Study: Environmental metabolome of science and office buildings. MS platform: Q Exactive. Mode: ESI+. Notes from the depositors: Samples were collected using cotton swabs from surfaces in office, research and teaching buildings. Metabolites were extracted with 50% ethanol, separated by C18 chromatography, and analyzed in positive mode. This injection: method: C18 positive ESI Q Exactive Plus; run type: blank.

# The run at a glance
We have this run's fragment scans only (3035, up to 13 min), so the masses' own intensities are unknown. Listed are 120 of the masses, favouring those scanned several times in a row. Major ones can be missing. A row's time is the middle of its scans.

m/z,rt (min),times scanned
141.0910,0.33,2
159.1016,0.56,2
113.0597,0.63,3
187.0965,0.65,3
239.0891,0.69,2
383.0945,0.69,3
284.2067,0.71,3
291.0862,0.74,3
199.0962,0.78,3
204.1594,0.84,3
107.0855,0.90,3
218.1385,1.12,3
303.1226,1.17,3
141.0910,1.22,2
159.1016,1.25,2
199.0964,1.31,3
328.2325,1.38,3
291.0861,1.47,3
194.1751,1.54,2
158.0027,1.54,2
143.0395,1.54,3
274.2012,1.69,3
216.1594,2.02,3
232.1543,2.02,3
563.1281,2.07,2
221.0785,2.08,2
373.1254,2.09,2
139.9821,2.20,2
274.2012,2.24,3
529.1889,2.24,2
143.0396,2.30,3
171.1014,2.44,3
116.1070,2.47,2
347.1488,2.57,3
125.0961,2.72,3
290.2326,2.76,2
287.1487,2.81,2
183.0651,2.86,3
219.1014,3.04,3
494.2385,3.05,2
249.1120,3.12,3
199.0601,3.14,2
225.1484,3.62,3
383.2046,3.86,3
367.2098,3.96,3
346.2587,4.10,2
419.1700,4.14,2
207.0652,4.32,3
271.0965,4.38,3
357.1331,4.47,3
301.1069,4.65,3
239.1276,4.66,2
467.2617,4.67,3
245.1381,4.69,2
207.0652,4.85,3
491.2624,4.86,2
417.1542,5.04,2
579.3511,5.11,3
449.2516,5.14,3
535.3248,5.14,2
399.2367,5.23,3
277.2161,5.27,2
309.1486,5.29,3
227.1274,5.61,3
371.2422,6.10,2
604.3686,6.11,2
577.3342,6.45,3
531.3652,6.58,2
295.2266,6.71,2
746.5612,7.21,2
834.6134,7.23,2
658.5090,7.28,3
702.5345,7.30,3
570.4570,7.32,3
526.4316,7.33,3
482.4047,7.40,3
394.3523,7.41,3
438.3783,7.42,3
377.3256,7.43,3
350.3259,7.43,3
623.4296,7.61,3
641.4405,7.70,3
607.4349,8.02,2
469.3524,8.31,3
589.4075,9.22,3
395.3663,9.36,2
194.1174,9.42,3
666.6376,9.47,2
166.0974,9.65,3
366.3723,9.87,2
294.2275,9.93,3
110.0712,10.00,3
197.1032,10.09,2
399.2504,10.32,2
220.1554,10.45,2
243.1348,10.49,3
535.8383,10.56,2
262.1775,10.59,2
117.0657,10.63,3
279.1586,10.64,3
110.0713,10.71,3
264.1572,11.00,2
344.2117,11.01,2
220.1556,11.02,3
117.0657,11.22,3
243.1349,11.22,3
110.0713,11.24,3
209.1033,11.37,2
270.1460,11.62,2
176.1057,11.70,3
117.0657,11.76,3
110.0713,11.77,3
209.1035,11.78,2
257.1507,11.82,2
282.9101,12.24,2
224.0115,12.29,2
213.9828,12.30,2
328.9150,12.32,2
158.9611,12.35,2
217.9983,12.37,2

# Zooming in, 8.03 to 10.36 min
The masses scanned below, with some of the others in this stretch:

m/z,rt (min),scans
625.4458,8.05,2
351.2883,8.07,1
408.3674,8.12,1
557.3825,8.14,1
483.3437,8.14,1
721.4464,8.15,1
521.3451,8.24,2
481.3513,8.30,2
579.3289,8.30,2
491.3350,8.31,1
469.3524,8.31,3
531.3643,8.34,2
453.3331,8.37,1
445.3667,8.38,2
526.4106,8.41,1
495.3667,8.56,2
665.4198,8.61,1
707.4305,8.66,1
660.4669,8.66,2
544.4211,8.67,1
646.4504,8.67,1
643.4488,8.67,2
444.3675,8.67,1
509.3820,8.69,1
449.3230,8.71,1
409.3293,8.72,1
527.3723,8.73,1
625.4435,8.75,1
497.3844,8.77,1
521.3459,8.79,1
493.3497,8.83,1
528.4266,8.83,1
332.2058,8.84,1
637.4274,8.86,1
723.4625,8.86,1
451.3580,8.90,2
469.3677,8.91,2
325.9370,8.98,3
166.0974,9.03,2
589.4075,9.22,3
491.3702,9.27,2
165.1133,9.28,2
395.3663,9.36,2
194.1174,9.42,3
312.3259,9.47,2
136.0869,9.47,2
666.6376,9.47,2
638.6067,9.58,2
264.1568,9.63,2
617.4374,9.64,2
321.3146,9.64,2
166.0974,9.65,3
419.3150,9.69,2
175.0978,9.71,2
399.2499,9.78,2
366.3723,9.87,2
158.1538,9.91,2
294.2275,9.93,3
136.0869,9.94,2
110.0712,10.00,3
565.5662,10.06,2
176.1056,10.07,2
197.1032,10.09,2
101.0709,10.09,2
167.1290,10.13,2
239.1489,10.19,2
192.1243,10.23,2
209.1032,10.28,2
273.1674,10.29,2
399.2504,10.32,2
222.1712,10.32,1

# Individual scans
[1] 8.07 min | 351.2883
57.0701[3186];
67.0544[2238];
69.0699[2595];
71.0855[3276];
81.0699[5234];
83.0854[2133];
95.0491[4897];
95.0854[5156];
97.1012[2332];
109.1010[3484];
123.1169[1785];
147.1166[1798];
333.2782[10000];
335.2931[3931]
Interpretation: Level 3: related to the [M+H-H2O]+ ion of 8-hydroxy-8-(3-octyloxiran-2-yl)octanoic acid, CCCCCCCCC1OC1C(O)CCCCCCC(=O)O, with +C4H6 (+54.0470 Da). Ion formula C22H39O3+. The scaffold is a hypothesis.
Assigned peaks: 57.0701 C4H9+; 67.0544 C5H7+; 69.0699 C5H9+; 71.0855 C5H11+; 81.0699 C6H9+; 83.0854 C6H11+; 95.0854 C7H11+; 97.1012 C7H13+; 109.1010 C8H13+; 123.1169 C9H15+; 147.1166 C11H15+; 333.2782 C22H37O2+ loss of H2O

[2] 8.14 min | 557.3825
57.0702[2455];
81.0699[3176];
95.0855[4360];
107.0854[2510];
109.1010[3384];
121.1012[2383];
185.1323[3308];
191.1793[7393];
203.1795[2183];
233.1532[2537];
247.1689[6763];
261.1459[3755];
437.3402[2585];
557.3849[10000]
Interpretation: Likely formula C34H52O6 ([M+H]+, ion C34H53O6+). Likely class: Prenol lipids.
Assigned peaks: 57.0702 C4H9+; 81.0699 C6H9+; 95.0855 C7H11+; 107.0854 C8H11+; 109.1010 C8H13+; 185.1323 C14H17+; 191.1793 C14H23+; 203.1795 C15H23+; 233.1532 C15H21O2+; 247.1689 C16H23O2+; 437.3402 C30H45O2+; 557.3849 C34H53O6+ precursor

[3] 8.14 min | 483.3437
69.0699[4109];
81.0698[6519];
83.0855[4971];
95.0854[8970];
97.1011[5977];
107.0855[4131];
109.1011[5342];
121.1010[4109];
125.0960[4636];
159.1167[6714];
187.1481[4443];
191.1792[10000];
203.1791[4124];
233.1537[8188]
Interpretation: Composition C29H48NaO4+; not identified further. This ion alone may not settle the call.
Assigned peaks: 69.0699 C5H9+; 81.0698 C6H9+; 83.0855 C6H11+; 95.0854 C7H11+; 97.1011 C7H13+; 107.0855 C8H11+; 109.1011 C8H13+; 159.1167 C12H15+; 187.1481 C14H19+; 191.1792 C14H23+; 203.1791 C15H23+; 233.1537 C15H21O2+

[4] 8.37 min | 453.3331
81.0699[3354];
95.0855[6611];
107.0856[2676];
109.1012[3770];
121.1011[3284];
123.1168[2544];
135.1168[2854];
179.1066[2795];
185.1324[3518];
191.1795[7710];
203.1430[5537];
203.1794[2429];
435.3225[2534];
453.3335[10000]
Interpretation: Composition C28H46NaO3+; not identified further. This ion alone may not settle the call.
Assigned peaks: 81.0699 C6H9+; 95.0855 C7H11+; 107.0856 C8H11+; 109.1012 C8H13+; 123.1168 C9H15+; 135.1168 C10H15+; 179.1066 C11H15O2+; 185.1324 C14H17+; 191.1795 C14H23+; 203.1430 C14H19O+; 203.1794 C15H23+; 435.3225 C28H44NaO2+ loss of H2O; 453.3335 C28H46NaO3+ precursor

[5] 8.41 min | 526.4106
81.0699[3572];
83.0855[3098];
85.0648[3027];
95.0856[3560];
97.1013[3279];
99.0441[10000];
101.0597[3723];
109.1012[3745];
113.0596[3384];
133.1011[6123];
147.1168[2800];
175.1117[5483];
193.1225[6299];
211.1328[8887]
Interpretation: Likely formula C30H52O6 ([M+NH4]+, ion C30H56NO6+).
Assigned peaks: 81.0699 C6H9+; 83.0855 C6H11+; 85.0648 C5H9O+; 95.0856 C7H11+; 97.1013 C7H13+; 99.0441 C5H7O2+; 101.0597 C5H9O2+; 109.1012 C8H13+; 113.0596 C6H9O2+; 133.1011 C10H13+; 147.1168 C11H15+; 175.1117 C12H15O+; 193.1225 C12H17O2+; 211.1328 C12H19O3+

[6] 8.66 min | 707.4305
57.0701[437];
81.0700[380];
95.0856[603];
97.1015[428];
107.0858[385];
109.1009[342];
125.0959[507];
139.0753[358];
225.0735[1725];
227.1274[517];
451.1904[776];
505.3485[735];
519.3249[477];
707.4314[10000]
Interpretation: Low-mass fragments fit 139.0753 C8H11O2+, 109.1009 C8H13+, 107.0858 C8H11+, 97.1015 C7H13+, 95.0856 C7H11+, 81.0700 C6H9+, 57.0701 C4H9+.

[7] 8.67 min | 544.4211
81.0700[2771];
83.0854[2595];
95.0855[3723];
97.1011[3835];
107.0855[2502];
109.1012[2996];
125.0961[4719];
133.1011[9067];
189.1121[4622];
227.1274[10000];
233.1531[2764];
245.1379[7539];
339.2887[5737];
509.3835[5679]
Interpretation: Ion formula probably C30H58NO7+.
Assigned peaks: 81.0700 C6H9+; 83.0854 C6H11+; 95.0855 C7H11+; 97.1011 C7H13+; 107.0855 C8H11+; 109.1012 C8H13+; 133.1011 C10H13+; 189.1121 C9H17O4+; 227.1274 C12H19O4+; 233.1531 C15H21O2+; 245.1379 C12H21O5+; 339.2887 C21H39O3+; 509.3835 C30H53O6+ loss of H2O + NH3

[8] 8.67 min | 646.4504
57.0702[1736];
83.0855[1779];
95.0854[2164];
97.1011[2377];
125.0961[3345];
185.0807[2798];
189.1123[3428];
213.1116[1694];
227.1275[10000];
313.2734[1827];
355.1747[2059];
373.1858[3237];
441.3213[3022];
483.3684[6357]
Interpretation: Ion formula probably C34H64NO10+.
Assigned peaks: 57.0702 C4H9+; 83.0855 C6H11+; 95.0854 C7H11+; 97.1011 C7H13+; 185.0807 C9H13O4+; 189.1123 C9H17O4+; 213.1116 C11H17O4+; 227.1275 C12H19O4+; 313.2734 C19H37O3+; 355.1747 C18H27O7+; 373.1858 C18H29O8+; 441.3213 C25H45O6+; 483.3684 C28H51O6+

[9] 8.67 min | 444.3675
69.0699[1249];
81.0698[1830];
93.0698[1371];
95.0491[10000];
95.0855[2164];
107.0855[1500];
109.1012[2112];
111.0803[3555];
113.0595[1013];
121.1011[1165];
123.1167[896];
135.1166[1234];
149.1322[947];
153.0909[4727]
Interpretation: Ion formula probably C25H50NO5+.
Assigned peaks: 69.0699 C5H9+; 81.0698 C6H9+; 93.0698 C7H9+; 95.0491 C6H7O+; 95.0855 C7H11+; 107.0855 C8H11+; 109.1012 C8H13+; 111.0803 C7H11O+; 113.0595 C6H9O2+; 123.1167 C9H15+; 135.1166 C10H15+; 149.1322 C11H17+; 153.0909 C9H13O2+

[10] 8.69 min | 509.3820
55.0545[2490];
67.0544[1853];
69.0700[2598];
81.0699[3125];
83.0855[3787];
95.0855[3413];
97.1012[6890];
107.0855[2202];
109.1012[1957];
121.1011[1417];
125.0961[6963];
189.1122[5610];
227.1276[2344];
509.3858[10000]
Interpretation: Ion formula probably C30H53O6+.
Assigned peaks: 55.0545 C4H7+; 67.0544 C5H7+; 69.0700 C5H9+; 81.0699 C6H9+; 83.0855 C6H11+; 95.0855 C7H11+; 97.1012 C7H13+; 107.0855 C8H11+; 109.1012 C8H13+; 189.1122 C9H17O4+; 227.1276 C12H19O4+; 509.3858 C30H53O6+ precursor

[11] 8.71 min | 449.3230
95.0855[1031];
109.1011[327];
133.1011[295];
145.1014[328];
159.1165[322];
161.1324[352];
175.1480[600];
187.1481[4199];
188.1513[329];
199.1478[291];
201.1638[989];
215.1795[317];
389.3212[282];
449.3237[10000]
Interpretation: Likely formula C25H46O5 ([M+Na]+, ion C25H46NaO5+). A better scan would help confirm this.
Assigned peaks: 95.0855 C7H11+; 109.1011 C8H13+; 133.1011 C10H13+; 145.1014 C11H13+; 159.1165 C12H15+; 161.1324 C12H17+; 175.1480 C13H19+; 187.1481 C14H19+; 199.1478 C15H19+; 201.1638 C15H21+; 215.1795 C16H23+; 449.3237 C25H46NaO5+ precursor

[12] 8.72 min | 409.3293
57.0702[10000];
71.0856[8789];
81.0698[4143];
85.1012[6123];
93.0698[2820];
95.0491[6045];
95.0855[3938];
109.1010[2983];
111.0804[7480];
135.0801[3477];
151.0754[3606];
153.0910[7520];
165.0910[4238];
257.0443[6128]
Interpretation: Low-mass fragments fit 165.0910 C10H13O2+, 153.0910 C9H13O2+, 151.0754 C9H11O2+, 135.0801 C9H11O+, 111.0804 C7H11O+, 109.1010 C8H13+, 95.0855 C7H11+, 95.0491 C6H7O+, 93.0698 C7H9+, 85.1012 C6H13+, 81.0698 C6H9+, 71.0856 C5H11+, 57.0702 C4H9+.

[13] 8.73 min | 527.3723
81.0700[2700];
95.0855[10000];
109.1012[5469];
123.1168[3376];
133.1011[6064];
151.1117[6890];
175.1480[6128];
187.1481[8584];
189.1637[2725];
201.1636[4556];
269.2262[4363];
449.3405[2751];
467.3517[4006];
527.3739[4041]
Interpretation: Composition C33H51O5+; not identified further. A better scan would help confirm this.
Assigned peaks: 81.0700 C6H9+; 95.0855 C7H11+; 109.1012 C8H13+; 123.1168 C9H15+; 133.1011 C10H13+; 151.1117 C10H15O+; 175.1480 C13H19+; 187.1481 C14H19+; 189.1637 C14H21+; 201.1636 C15H21+; 269.2262 C20H29+; 449.3405 C31H45O2+ loss of C2H6O3; 467.3517 C31H47O3+ loss of C2H4O2; 527.3739 C33H51O5+ precursor

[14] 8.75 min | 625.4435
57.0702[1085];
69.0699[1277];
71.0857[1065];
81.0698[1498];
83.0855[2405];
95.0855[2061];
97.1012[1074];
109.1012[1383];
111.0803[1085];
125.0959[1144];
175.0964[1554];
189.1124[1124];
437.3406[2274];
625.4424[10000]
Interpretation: Formula candidates: C37H62NaO6+ 0.18. Low-mass fragments fit 111.0803 C7H11O+, 109.1012 C8H13+, 97.1012 C7H13+, 95.0855 C7H11+, 83.0855 C6H11+, 81.0698 C6H9+, 71.0857 C5H11+, 69.0699 C5H9+, 57.0702 C4H9+.

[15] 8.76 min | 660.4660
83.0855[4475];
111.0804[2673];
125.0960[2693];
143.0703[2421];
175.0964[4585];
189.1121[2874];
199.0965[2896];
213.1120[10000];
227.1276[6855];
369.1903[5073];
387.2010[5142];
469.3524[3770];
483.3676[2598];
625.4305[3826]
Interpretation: Ion formula probably C35H66NO10+.
Assigned peaks: 83.0855 C6H11+; 111.0804 C7H11O+; 143.0703 C7H11O3+; 175.0964 C8H15O4+; 189.1121 C9H17O4+; 199.0965 C10H15O4+; 213.1120 C11H17O4+; 227.1276 C12H19O4+; 387.2010 C19H31O8+; 469.3524 C27H49O6+; 483.3676 C28H51O6+; 625.4305 C35H61O9+ loss of H2O + NH3

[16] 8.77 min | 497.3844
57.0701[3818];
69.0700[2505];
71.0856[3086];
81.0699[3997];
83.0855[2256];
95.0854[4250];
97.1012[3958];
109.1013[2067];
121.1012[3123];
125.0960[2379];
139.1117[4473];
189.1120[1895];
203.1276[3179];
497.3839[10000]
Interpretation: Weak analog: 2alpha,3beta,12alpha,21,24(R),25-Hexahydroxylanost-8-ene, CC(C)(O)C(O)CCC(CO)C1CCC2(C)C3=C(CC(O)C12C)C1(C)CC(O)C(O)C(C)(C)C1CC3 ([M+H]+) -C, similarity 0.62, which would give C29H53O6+. Formula candidates: C29H53O6+ 0.56; C30H49N4O2+ 0.08. Top candidate: [M+H]+ of C29H52O6. Under C29H53O6+: assigned ions: 203.1276 C10H19O4+, 189.1120 C9H17O4+, 139.1117 C9H15O+, 109.1013 C8H13+, 97.1012 C7H13+, 95.0854 C7H11+, 83.0855 C6H11+, 81.0699 C6H9+, 71.0856 C5H11+, 69.0700 C5H9+, 57.0701 C4H9+.

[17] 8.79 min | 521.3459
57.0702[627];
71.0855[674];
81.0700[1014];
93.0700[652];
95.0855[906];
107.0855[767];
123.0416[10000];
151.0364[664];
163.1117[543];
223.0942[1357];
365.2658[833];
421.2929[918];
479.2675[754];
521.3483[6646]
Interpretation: Low-mass fragments fit 163.1117 C11H15O+, 107.0855 C8H11+, 95.0855 C7H11+, 93.0700 C7H9+, 81.0700 C6H9+, 71.0855 C5H11+, 57.0702 C4H9+.

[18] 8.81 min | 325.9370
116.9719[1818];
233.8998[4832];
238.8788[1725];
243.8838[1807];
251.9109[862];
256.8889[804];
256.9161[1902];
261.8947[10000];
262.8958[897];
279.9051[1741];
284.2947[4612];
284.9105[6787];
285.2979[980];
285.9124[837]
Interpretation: Reads as inorganic or metal-containing ion.

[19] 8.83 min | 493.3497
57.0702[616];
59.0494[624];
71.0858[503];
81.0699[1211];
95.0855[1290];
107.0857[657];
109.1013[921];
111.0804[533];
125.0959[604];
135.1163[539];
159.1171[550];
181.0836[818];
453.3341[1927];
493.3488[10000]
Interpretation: Likely formula C27H50O6 ([M+Na]+, ion C27H50NaO6+). A better scan would help confirm this.
Assigned peaks: 57.0702 C4H9+; 59.0494 C3H7O+; 71.0858 C5H11+; 81.0699 C6H9+; 95.0855 C7H11+; 107.0857 C8H11+; 109.1013 C8H13+; 111.0804 C7H11O+; 135.1163 C10H15+; 159.1171 C12H15+; 181.0836 C8H14NaO3+; 493.3488 C27H50NaO6+ precursor

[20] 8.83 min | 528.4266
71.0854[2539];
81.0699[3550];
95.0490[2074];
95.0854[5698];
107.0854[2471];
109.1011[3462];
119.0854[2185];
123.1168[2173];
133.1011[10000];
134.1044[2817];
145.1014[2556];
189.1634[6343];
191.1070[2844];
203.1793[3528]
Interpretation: Ion formula probably C30H58NO6+. A better scan would help confirm this.
Assigned peaks: 71.0854 C5H11+; 81.0699 C6H9+; 95.0490 C6H7O+; 95.0854 C7H11+; 107.0854 C8H11+; 109.1011 C8H13+; 119.0854 C9H11+; 123.1168 C9H15+; 133.1011 C10H13+; 145.1014 C11H13+; 189.1634 C14H21+; 191.1070 C12H15O2+; 203.1793 C15H23+

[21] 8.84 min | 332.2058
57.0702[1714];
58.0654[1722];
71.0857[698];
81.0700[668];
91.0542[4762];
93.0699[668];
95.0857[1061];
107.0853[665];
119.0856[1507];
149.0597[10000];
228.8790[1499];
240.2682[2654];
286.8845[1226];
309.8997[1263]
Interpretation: Formula candidates: C16H30NO6+ 0.21. Low-mass fragments fit 119.0856 C9H11+, 107.0853 C8H11+, 95.0857 C7H11+, 93.0699 C7H9+, 91.0542 C7H7+, 81.0700 C6H9+, 71.0857 C5H11+, 58.0654 C3H8N+, 57.0702 C4H9+. Commonly read as 91.0542 (benzyl or tropylium), though other structures fit.

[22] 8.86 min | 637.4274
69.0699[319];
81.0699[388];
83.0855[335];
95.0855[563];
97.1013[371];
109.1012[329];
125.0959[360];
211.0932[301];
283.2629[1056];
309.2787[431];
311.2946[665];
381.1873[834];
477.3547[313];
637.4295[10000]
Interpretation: Ion formula probably C34H62NaO9+.
Assigned peaks: 69.0699 C5H9+; 81.0699 C6H9+; 83.0855 C6H11+; 95.0855 C7H11+; 97.1013 C7H13+; 109.1012 C8H13+; 211.0932 C9H16NaO4+; 283.2629 C18H35O2+; 309.2787 C20H37O2+; 311.2946 C20H39O2+; 381.1873 C18H30NaO7+; 477.3547 C27H50NaO5+; 637.4295 C34H62NaO9+ precursor

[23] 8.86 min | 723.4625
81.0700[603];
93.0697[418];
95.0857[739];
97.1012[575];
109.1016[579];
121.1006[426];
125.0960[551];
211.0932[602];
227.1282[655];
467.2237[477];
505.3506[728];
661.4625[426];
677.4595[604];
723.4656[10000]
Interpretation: Ion formula probably C38H68NaO11+.
Assigned peaks: 81.0700 C6H9+; 93.0697 C7H9+; 95.0857 C7H11+; 97.1012 C7H13+; 109.1016 C8H13+; 211.0932 C9H16NaO4+; 227.1282 C12H19O4+; 467.2237 C22H36NaO9+; 677.4595 C37H66NaO9+ loss of CH2O2; 723.4656 C38H68NaO11+ precursor

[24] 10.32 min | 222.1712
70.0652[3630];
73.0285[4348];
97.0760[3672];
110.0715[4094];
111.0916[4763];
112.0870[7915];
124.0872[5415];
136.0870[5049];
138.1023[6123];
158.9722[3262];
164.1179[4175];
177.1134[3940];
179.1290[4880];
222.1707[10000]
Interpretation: Composition C11H20N5+; not identified further.
Assigned peaks: 70.0652 C4H8N+; 97.0760 C5H9N2+; 110.0715 C5H8N3+; 111.0916 C6H11N2+; 112.0870 C5H10N3+; 124.0872 C6H10N3+ loss of C5H10N2; 136.0870 C7H10N3+ loss of C4H10N2; 138.1023 C7H12N3+ loss of C4H8N2; 164.1179 C9H14N3+ loss of C2H6N2; 179.1290 C9H15N4+ loss of C2H5N; 222.1707 C11H20N5+ precursor

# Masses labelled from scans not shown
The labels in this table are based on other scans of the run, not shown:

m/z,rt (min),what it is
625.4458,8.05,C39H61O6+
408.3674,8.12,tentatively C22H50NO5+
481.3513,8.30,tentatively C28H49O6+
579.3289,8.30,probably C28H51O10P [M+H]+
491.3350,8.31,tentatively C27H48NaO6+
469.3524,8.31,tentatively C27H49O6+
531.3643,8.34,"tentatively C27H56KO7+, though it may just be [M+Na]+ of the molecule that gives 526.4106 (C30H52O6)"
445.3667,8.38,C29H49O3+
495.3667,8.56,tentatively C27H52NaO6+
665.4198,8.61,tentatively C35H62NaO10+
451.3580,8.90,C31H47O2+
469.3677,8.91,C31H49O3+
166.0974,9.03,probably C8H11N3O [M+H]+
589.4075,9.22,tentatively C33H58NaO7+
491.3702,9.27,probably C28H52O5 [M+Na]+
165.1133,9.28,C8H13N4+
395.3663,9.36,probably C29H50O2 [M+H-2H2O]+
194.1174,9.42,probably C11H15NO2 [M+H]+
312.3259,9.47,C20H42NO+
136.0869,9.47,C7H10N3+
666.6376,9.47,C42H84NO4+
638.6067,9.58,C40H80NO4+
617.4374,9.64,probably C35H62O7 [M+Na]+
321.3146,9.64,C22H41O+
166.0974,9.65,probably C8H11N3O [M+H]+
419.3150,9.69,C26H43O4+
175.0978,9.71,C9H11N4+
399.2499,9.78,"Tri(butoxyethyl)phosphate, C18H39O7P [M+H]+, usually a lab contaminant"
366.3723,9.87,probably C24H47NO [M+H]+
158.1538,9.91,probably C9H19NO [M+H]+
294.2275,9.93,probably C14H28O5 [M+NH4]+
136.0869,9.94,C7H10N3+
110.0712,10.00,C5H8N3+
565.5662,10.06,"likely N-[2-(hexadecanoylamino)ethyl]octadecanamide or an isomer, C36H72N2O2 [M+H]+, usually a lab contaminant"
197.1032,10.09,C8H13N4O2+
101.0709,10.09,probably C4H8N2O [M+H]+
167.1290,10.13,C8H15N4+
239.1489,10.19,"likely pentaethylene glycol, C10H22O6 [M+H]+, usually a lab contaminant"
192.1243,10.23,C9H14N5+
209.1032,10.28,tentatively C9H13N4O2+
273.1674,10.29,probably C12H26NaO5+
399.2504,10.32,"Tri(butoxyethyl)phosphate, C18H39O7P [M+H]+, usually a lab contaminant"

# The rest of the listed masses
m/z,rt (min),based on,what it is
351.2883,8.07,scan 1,C22H39O3+
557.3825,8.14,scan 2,probably C34H52O6 [M+H]+
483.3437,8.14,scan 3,probably C29H48NaO4+
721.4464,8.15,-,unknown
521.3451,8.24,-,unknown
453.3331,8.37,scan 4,probably C28H46NaO3+
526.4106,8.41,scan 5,probably C30H52O6 [M+NH4]+
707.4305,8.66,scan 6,unknown
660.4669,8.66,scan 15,tentatively C35H66NO10+
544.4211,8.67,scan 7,tentatively C30H58NO7+
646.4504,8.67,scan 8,tentatively C34H64NO10+
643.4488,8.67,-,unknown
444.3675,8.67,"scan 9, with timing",probably [M+NH4]+ of the molecule that gives 449.3230 (C25H46O5)
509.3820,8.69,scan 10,tentatively C30H53O6+
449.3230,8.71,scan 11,probably C25H46O5 [M+Na]+
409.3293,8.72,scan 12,unknown
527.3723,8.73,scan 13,probably C33H51O5+
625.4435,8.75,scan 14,unknown
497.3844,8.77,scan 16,unknown
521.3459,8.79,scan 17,unknown
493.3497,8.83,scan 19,probably C27H50O6 [M+Na]+
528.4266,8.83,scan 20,tentatively C30H58NO6+
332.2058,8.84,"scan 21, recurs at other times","unknown (perhaps background, or a peak's tail)"
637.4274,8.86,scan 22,tentatively C34H62NaO9+
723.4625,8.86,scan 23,tentatively C38H68NaO11+
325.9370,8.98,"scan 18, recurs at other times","probably an inorganic or metal-containing ion (perhaps background, or a peak's tail)"
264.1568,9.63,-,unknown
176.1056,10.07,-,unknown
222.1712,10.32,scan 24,C11H20N5+

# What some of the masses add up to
- At 8.71 min, 2 masses probably come from one molecule, C25H46O5: 449.3230 [M+Na]+ and 444.3675 [M+NH4]+.